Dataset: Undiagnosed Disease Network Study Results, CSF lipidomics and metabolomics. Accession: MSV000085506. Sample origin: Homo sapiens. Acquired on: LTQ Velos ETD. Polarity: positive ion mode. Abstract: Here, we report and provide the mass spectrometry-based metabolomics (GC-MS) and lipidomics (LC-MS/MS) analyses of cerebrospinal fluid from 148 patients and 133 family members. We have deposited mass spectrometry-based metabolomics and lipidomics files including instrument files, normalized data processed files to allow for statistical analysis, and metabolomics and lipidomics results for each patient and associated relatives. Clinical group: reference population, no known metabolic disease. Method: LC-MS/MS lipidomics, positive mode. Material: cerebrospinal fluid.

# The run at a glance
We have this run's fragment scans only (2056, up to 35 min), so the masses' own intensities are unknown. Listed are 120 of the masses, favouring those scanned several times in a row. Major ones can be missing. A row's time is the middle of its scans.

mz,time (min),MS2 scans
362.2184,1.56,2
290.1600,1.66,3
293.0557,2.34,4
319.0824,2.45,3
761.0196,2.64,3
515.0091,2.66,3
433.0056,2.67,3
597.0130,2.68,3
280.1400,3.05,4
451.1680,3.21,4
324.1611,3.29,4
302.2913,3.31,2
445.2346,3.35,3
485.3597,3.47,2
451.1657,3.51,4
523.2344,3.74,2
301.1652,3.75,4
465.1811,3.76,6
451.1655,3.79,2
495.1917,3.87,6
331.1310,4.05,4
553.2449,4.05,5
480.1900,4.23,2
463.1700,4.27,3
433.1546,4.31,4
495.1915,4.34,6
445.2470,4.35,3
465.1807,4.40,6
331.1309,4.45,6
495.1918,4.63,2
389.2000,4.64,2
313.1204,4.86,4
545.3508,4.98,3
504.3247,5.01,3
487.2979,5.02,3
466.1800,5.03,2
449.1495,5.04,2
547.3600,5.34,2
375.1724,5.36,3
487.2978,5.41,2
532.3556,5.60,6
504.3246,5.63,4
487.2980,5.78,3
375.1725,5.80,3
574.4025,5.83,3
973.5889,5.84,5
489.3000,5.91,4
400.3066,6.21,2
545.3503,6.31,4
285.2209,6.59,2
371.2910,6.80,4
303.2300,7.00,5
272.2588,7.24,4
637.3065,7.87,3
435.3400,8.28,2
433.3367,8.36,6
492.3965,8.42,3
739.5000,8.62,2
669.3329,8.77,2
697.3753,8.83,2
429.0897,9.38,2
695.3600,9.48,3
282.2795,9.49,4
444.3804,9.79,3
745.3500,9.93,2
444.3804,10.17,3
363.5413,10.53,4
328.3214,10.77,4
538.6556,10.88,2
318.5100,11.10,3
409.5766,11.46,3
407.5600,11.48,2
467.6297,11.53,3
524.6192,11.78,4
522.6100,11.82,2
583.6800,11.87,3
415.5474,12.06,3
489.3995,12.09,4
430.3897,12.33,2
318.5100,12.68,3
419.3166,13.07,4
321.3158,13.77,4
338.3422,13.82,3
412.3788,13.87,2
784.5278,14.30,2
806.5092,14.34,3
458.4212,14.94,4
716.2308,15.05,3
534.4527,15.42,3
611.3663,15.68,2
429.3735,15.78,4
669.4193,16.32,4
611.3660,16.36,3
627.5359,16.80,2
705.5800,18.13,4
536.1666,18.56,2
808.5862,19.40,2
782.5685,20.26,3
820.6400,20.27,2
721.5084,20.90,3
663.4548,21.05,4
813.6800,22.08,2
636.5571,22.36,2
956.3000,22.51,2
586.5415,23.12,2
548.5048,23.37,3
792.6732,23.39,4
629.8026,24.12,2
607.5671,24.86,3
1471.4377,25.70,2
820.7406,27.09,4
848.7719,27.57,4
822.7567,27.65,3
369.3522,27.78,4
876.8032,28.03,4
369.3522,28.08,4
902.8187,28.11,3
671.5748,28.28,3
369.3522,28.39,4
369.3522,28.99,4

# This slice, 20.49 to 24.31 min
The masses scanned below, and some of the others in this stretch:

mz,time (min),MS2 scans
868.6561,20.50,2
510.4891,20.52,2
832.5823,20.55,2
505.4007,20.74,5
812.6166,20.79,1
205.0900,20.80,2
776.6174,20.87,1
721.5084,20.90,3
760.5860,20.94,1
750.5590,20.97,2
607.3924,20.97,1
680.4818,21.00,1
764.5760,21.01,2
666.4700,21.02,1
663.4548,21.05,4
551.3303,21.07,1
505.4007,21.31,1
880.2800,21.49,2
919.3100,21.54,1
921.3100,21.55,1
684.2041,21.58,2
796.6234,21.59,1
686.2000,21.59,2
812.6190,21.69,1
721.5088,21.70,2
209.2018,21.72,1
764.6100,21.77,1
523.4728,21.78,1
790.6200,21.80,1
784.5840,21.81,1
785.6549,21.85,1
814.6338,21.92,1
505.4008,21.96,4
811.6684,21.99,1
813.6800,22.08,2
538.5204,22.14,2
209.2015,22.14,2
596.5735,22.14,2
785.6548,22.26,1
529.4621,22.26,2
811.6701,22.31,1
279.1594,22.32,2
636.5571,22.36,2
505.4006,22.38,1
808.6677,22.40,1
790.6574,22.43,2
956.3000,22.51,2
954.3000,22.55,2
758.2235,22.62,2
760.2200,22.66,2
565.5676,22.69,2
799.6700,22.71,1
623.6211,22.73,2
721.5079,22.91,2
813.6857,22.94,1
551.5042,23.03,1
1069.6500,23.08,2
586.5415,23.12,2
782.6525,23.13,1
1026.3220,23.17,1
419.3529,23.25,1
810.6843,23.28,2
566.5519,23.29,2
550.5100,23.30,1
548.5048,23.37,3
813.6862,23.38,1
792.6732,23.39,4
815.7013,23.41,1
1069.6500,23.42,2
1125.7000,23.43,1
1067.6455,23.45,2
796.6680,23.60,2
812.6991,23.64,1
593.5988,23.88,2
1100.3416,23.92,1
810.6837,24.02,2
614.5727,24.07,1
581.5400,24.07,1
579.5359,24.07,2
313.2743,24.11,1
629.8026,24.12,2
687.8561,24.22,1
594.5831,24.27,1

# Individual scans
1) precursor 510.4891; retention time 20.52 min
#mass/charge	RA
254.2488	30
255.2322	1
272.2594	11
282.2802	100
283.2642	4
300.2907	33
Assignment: Ion C32H64NO3+, likely [M+H]+ of C32H63NO3; structure open. (p = 0.98).
Candidates for C32H63NO3 [M+H]+, with the chance of each:
- 24% 2-(hexadecanoylamino)ethyl tetradecanoate, CCCCCCCCCCCCCCCC(=O)NCCOC(=O)CCCCCCCCCCCCC
- 6% N-(2-hydroxyethyl)-N-tetradecanoylhexadecanamide, CCCCCCCCCCCCCCCC(=O)N(CCO)C(=O)CCCCCCCCCCCCC
- 3% CCCCCCCCCCCCCCCC(=O)OCCNC(=O)CCCCCCCCCCCCC (in silico)
- 67% something else
Annotated peaks:
- 254.2488 = C16H32NO+
- 272.2594 = C16H34NO2+
- 282.2802 = C18H36NO+
- 300.2907 = C18H38NO2+

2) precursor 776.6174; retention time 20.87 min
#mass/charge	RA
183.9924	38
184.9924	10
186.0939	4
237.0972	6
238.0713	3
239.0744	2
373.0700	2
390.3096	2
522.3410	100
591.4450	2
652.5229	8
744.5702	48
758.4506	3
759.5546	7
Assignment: Ion formula probably C43H87NO8P+.

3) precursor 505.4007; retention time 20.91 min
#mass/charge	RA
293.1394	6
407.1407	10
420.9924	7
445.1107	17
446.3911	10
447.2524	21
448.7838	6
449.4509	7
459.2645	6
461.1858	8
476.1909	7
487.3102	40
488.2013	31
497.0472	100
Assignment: Ion formula probably C30H53N2O4+. This scan alone may not settle the call.

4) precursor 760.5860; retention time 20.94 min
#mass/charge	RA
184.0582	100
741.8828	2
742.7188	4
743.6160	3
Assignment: The ion is C42H83NO8P+.

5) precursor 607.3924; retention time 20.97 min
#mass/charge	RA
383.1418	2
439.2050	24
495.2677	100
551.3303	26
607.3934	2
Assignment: Ion C38H56O4P+, likely [M+H]+ of C38H55O4P; structure open. (p = 0.88).
Candidates for C38H55O4P [M+H]+, with the chance of each:
- 16% CC(C)(C)c1ccc(OP(=O)(Oc2ccc(C(C)(C)C)cc2C(C)(C)C)Oc2ccc(C(C)(C)C)cc2C(C)(C)C)cc1 (in silico)
- 4% (2-tert-butylphenyl) bis(2,4-ditert-butylphenyl) phosphate, CC(C)(C)c1ccc(OP(=O)(Oc2ccccc2C(C)(C)C)Oc2ccc(C(C)(C)C)cc2C(C)(C)C)c(C(C)(C)C)c1
- 80% something else
Annotated peaks:
- 439.2050 = C26H32O4P+
- 495.2677 = C30H40O4P+
- 551.3303 = C34H48O4P+ (C4H8 lost)
- 607.3934 = C38H56O4P+ precursor

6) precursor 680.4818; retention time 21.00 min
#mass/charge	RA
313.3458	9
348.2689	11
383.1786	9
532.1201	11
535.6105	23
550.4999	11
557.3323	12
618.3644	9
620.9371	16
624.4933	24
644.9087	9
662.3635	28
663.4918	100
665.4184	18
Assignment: Ion formula probably C42H67NO4P+. This ion alone may not settle the call.

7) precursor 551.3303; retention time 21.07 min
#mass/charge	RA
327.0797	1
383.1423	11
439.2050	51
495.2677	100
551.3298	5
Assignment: Ion C34H48O4P+, likely [M+H]+ of C34H47O4P; structure open. (p = 0.75).
Candidates for C34H47O4P [M+H]+, with the chance of each:
- 28% bis(2,4-ditert-butylphenyl) phenyl phosphate, CC(C)(C)c1ccc(OP(=O)(Oc2ccccc2)Oc2ccc(C(C)(C)C)cc2C(C)(C)C)c(C(C)(C)C)c1
- 3% CC(C)(C)c1ccc(OP(=O)(Oc2ccc(C(C)(C)C)cc2)Oc2ccc(C(C)(C)C)cc2C(C)(C)C)cc1 (in silico)
- 69% something else
Annotated peaks:
- 383.1423 = C22H24O4P+
- 439.2050 = C26H32O4P+
- 495.2677 = C30H40O4P+ (C4H8 lost)
- 551.3298 = C34H48O4P+ precursor

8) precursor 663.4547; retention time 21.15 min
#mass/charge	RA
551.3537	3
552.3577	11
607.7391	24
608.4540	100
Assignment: The ion is C42H64O4P+. This scan alone may not settle the call. Much of the strong signal is not assigned to this ion.

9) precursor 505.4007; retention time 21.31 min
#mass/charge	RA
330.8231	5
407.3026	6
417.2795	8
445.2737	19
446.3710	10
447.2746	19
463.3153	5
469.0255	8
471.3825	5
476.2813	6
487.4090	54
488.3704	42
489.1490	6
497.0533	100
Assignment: Ion formula probably C30H53N2O4+. This scan alone may not settle the call.

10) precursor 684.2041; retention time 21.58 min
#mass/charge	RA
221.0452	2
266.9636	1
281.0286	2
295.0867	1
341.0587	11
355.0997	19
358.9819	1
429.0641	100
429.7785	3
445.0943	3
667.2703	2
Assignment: Likely siloxane background ion. This scan alone may not settle the call. (p = 0.93)

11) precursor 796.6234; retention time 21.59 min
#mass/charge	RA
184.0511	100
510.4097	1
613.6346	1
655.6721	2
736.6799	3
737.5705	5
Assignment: Ion formula probably C46H87NO7P+.

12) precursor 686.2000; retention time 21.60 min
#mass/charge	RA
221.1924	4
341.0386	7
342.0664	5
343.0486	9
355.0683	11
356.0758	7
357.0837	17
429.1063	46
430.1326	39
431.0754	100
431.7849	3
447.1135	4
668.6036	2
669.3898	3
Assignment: Likely siloxane background ion. This scan alone may not settle the call. (p = 0.80)

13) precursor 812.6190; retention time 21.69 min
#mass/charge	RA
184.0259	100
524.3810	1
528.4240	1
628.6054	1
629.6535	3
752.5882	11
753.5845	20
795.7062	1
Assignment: Ion formula probably C46H87NO8P+. This scan alone may not settle the call. Much of the strong signal is not assigned to this ion.

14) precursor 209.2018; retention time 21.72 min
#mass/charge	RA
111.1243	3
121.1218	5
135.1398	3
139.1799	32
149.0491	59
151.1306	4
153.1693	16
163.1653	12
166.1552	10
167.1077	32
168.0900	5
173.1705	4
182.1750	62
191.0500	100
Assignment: The ion is C13H25N2+. This scan alone may not settle the call.

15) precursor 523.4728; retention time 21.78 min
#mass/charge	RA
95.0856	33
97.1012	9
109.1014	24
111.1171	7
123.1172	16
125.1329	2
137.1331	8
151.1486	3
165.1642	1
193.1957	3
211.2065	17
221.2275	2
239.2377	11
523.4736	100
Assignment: The ion is C33H63O4+. (p = 0.96).
Annotated peaks:
- 95.0856 = C7H11+
- 97.1012 = C7H13+
- 109.1014 = C8H13+
- 111.1171 = C8H15+
- 123.1172 = C9H15+
- 125.1329 = C9H17+
- 137.1331 = C10H17+
- 151.1486 = C11H19+
- 193.1957 = C14H25+
- 211.2065 = C14H27O+
- 221.2275 = C16H29+
- 239.2377 = C16H31O+
- 523.4736 = C33H63O4+ precursor

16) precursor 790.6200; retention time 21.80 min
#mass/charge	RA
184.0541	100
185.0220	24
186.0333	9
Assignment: Ion formula probably C47H84NO8+. This scan alone may not settle the call. Much of the strong signal is not assigned to this ion.

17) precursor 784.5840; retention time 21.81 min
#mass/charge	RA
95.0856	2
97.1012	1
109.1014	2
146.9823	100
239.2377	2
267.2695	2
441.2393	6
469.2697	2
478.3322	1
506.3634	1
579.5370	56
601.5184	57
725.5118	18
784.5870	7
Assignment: Ion formula probably C42H84NNaO8P+. (p = 0.63).
Annotated peaks:
- 146.9823 = C2H5NaO4P+
- 441.2393 = C21H39NaO6P+
- 579.5370 = C37H71O4+
- 601.5184 = C37H70NaO4+
- 725.5118 = C39H75NaO8P+ (C3H9N lost)
- 784.5870 = C42H84NNaO8P+ precursor

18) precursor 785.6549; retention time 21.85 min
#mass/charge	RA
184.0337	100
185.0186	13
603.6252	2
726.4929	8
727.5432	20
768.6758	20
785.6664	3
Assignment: The ion is C45H90N2O6P+. This scan alone may not settle the call. Much of the strong signal is not assigned to this ion.

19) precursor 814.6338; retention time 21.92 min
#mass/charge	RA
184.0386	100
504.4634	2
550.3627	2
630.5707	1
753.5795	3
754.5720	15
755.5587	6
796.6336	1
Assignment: The ion is C46H89NO8P+. This scan alone may not settle the call.

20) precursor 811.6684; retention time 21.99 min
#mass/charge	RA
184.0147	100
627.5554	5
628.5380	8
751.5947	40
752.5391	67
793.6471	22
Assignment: Ion formula probably C47H92N2O6P+. This scan alone may not settle the call.

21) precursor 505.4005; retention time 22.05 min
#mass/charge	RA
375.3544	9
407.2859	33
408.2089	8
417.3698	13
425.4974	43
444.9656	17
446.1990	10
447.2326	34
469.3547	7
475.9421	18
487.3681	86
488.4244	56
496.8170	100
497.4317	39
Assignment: Ion formula probably C30H53N2O4+. This scan alone may not settle the call.

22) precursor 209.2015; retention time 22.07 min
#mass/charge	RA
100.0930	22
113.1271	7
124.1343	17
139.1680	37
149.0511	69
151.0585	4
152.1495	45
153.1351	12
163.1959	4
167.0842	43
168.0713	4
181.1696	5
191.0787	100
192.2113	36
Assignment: The ion is C13H25N2+. This scan alone may not settle the call.

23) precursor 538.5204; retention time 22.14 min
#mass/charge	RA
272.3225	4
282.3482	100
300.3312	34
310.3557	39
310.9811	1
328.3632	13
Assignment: The ion is C34H68NO3+. This scan alone may not settle the call. Much of the strong signal is not assigned to this ion.

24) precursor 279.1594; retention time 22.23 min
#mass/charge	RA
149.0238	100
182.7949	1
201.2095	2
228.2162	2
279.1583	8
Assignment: Ion C16H23O4+, likely [M+H]+ of C16H22O4; structure open. (p = 0.85).
Candidates for C16H22O4 [M+H]+, with the chance of each:
- 27% Dibutyl phthalate, CCCCOC(=O)c1ccccc1C(=O)OCCCC
- 7% Diisobutyl phthalate, CC(C)COC(=O)c1ccccc1C(=O)OCC(C)C
- 7% Octyl hydrogen phthalate, CCCCCCCCOC(=O)c1ccccc1C(=O)O
- 59% something else
Annotated peaks:
- 149.0238 = C8H5O3+
- 279.1583 = C16H23O4+ precursor

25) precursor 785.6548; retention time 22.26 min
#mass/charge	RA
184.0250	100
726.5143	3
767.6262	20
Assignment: The ion is C45H90N2O6P+.

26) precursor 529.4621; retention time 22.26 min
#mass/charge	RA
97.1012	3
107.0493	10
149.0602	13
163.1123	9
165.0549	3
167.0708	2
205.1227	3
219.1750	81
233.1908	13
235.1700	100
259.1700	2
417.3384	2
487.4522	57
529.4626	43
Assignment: Ion formula probably C35H61O3+. (p = 0.66).
Candidates for C35H60O3 [M+H]+, with the chance of each:
- 12% CCCCCCCCCCCCCCCCCCOC(=O)C=Cc1cc(C(C)(C)C)c(O)c(C(C)(C)C)c1
- 88% something else
Annotated peaks:
- 107.0493 = C7H7O+
- 149.0602 = C9H9O2+
- 163.1123 = C11H15O+
- 219.1750 = C15H23O+
- 233.1908 = C16H25O+
- 235.1700 = C15H23O2+
- 487.4522 = C33H59O2+ (C2H2O lost)
- 529.4626 = C35H61O3+ precursor

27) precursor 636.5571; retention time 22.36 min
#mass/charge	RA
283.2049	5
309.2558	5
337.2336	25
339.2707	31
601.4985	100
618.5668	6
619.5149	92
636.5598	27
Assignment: The ion is C39H74NO5+. This scan alone may not settle the call.

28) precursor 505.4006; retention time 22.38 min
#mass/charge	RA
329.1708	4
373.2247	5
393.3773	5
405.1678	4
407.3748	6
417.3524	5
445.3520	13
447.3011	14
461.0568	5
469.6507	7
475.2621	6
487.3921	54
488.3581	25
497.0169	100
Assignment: Ion formula probably C30H53N2O4+.

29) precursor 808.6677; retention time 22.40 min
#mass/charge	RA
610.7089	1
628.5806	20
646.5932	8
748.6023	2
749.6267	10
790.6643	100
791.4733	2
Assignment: Ion formula probably C48H90NO8+. This scan alone may not settle the call.

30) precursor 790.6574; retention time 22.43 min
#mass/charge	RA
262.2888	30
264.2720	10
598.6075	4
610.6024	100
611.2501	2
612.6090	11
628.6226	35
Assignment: Ion formula probably C48H88NO7+. This scan alone may not settle the call.

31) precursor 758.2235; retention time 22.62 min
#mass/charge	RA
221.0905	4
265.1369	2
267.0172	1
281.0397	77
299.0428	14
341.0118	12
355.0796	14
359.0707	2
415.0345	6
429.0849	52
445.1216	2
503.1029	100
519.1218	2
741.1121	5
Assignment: Likely siloxane background ion. This scan alone may not settle the call. (p = 0.93)

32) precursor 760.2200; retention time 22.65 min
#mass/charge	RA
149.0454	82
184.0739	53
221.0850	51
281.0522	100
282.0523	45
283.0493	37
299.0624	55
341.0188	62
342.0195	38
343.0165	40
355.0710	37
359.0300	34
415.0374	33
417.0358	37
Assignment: Small ions: 149.0454 C5H9O5+. Formula: undetermined. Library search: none.

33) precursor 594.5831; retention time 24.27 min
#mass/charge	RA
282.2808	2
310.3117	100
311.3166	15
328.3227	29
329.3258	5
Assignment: Ion C38H76NO3+, likely [M+H]+ of C38H75NO3; structure open. (p = 0.99). Likely class: Fatty Acyls.
Candidates for C38H75NO3 [M+H]+, with the chance of each:
- 18% 2-(octadecanoylamino)ethyl octadecanoate, CCCCCCCCCCCCCCCCCC(=O)NCCOC(=O)CCCCCCCCCCCCCCCCC
- 3% N-(2-hydroxyethyl)-N-octadecanoyloctadecanamide, CCCCCCCCCCCCCCCCCC(=O)N(CCO)C(=O)CCCCCCCCCCCCCCCCC
- 79% something else
Annotated peaks:
- 310.3117 = C20H40NO+
- 328.3227 = C20H42NO2+

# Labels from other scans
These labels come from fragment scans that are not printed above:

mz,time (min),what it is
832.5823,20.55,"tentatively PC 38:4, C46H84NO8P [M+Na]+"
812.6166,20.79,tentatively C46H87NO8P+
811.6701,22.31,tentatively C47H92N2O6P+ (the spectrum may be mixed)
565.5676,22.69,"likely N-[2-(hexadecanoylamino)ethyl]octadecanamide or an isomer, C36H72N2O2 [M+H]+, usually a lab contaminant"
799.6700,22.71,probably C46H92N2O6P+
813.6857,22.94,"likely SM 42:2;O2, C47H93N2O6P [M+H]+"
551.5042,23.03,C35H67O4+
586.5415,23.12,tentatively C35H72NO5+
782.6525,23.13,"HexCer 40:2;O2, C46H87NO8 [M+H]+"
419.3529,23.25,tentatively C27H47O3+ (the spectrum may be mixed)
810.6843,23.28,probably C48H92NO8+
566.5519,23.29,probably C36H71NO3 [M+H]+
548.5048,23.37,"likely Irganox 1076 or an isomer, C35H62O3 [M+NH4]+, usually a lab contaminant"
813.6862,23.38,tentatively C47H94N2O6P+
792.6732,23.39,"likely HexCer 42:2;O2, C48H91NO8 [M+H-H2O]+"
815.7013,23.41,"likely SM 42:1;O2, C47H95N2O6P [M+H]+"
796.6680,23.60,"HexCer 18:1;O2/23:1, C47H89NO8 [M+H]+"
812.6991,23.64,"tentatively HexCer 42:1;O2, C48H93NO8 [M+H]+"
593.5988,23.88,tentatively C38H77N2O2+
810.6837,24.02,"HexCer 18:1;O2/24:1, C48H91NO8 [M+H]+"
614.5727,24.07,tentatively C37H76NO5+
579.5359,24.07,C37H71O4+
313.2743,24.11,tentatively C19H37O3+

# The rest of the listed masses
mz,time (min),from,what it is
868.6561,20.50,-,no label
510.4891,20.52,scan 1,probably C32H63NO3 [M+H]+
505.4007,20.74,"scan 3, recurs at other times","tentatively C30H53N2O4+ (perhaps background, or a peak's tail)"
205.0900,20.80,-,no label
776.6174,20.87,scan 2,tentatively C43H87NO8P+
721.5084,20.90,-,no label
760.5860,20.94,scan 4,probably C42H83NO8P+
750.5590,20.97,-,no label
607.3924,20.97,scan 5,probably C38H55O4P [M+H]+
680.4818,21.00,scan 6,tentatively C42H67NO4P+
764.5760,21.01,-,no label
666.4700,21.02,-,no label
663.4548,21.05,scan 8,probably C42H64O4P+ (the spectrum may be mixed)
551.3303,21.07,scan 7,probably C34H47O4P [M+H]+
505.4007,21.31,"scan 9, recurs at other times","tentatively C30H53N2O4+ (perhaps background, or a peak's tail)"
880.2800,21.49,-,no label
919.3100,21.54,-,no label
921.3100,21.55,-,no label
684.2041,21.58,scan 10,probably a siloxane background ion
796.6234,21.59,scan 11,tentatively C46H87NO7P+
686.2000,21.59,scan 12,probably a siloxane background ion
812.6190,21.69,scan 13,tentatively C46H87NO8P+ (the spectrum may be mixed)
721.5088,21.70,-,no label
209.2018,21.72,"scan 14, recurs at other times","probably C13H25N2+ (perhaps background, or a peak's tail)"
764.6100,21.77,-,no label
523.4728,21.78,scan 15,C33H63O4+
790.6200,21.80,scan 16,tentatively C47H84NO8+ (the spectrum may be mixed)
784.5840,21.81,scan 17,tentatively C42H84NNaO8P+
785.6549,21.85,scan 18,probably C45H90N2O6P+ (the spectrum may be mixed)
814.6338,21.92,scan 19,probably C46H89NO8P+
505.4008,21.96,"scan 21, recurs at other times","tentatively C30H53N2O4+ (perhaps background, or a peak's tail)"
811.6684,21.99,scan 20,tentatively C47H92N2O6P+
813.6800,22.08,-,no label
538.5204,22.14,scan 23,probably C34H68NO3+ (the spectrum may be mixed)
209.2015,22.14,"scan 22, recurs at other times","probably C13H25N2+ (perhaps background, or a peak's tail)"
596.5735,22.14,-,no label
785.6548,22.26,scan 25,probably C45H90N2O6P+
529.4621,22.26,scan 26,tentatively C35H61O3+
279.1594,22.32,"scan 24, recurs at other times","probably C16H22O4 [M+H]+ (perhaps background, or a peak's tail)"
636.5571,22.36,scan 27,probably C39H74NO5+
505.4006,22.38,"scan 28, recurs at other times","tentatively C30H53N2O4+ (perhaps background, or a peak's tail)"
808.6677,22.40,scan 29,tentatively C48H90NO8+
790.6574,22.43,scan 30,tentatively C48H88NO7+
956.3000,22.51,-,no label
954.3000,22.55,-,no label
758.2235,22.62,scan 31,probably a siloxane background ion
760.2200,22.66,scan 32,no label
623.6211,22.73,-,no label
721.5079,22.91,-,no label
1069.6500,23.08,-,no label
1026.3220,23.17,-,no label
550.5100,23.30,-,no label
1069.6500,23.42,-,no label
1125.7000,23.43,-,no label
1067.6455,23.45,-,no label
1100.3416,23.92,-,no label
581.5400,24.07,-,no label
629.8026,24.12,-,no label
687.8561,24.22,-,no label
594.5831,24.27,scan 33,probably C38H75NO3 [M+H]+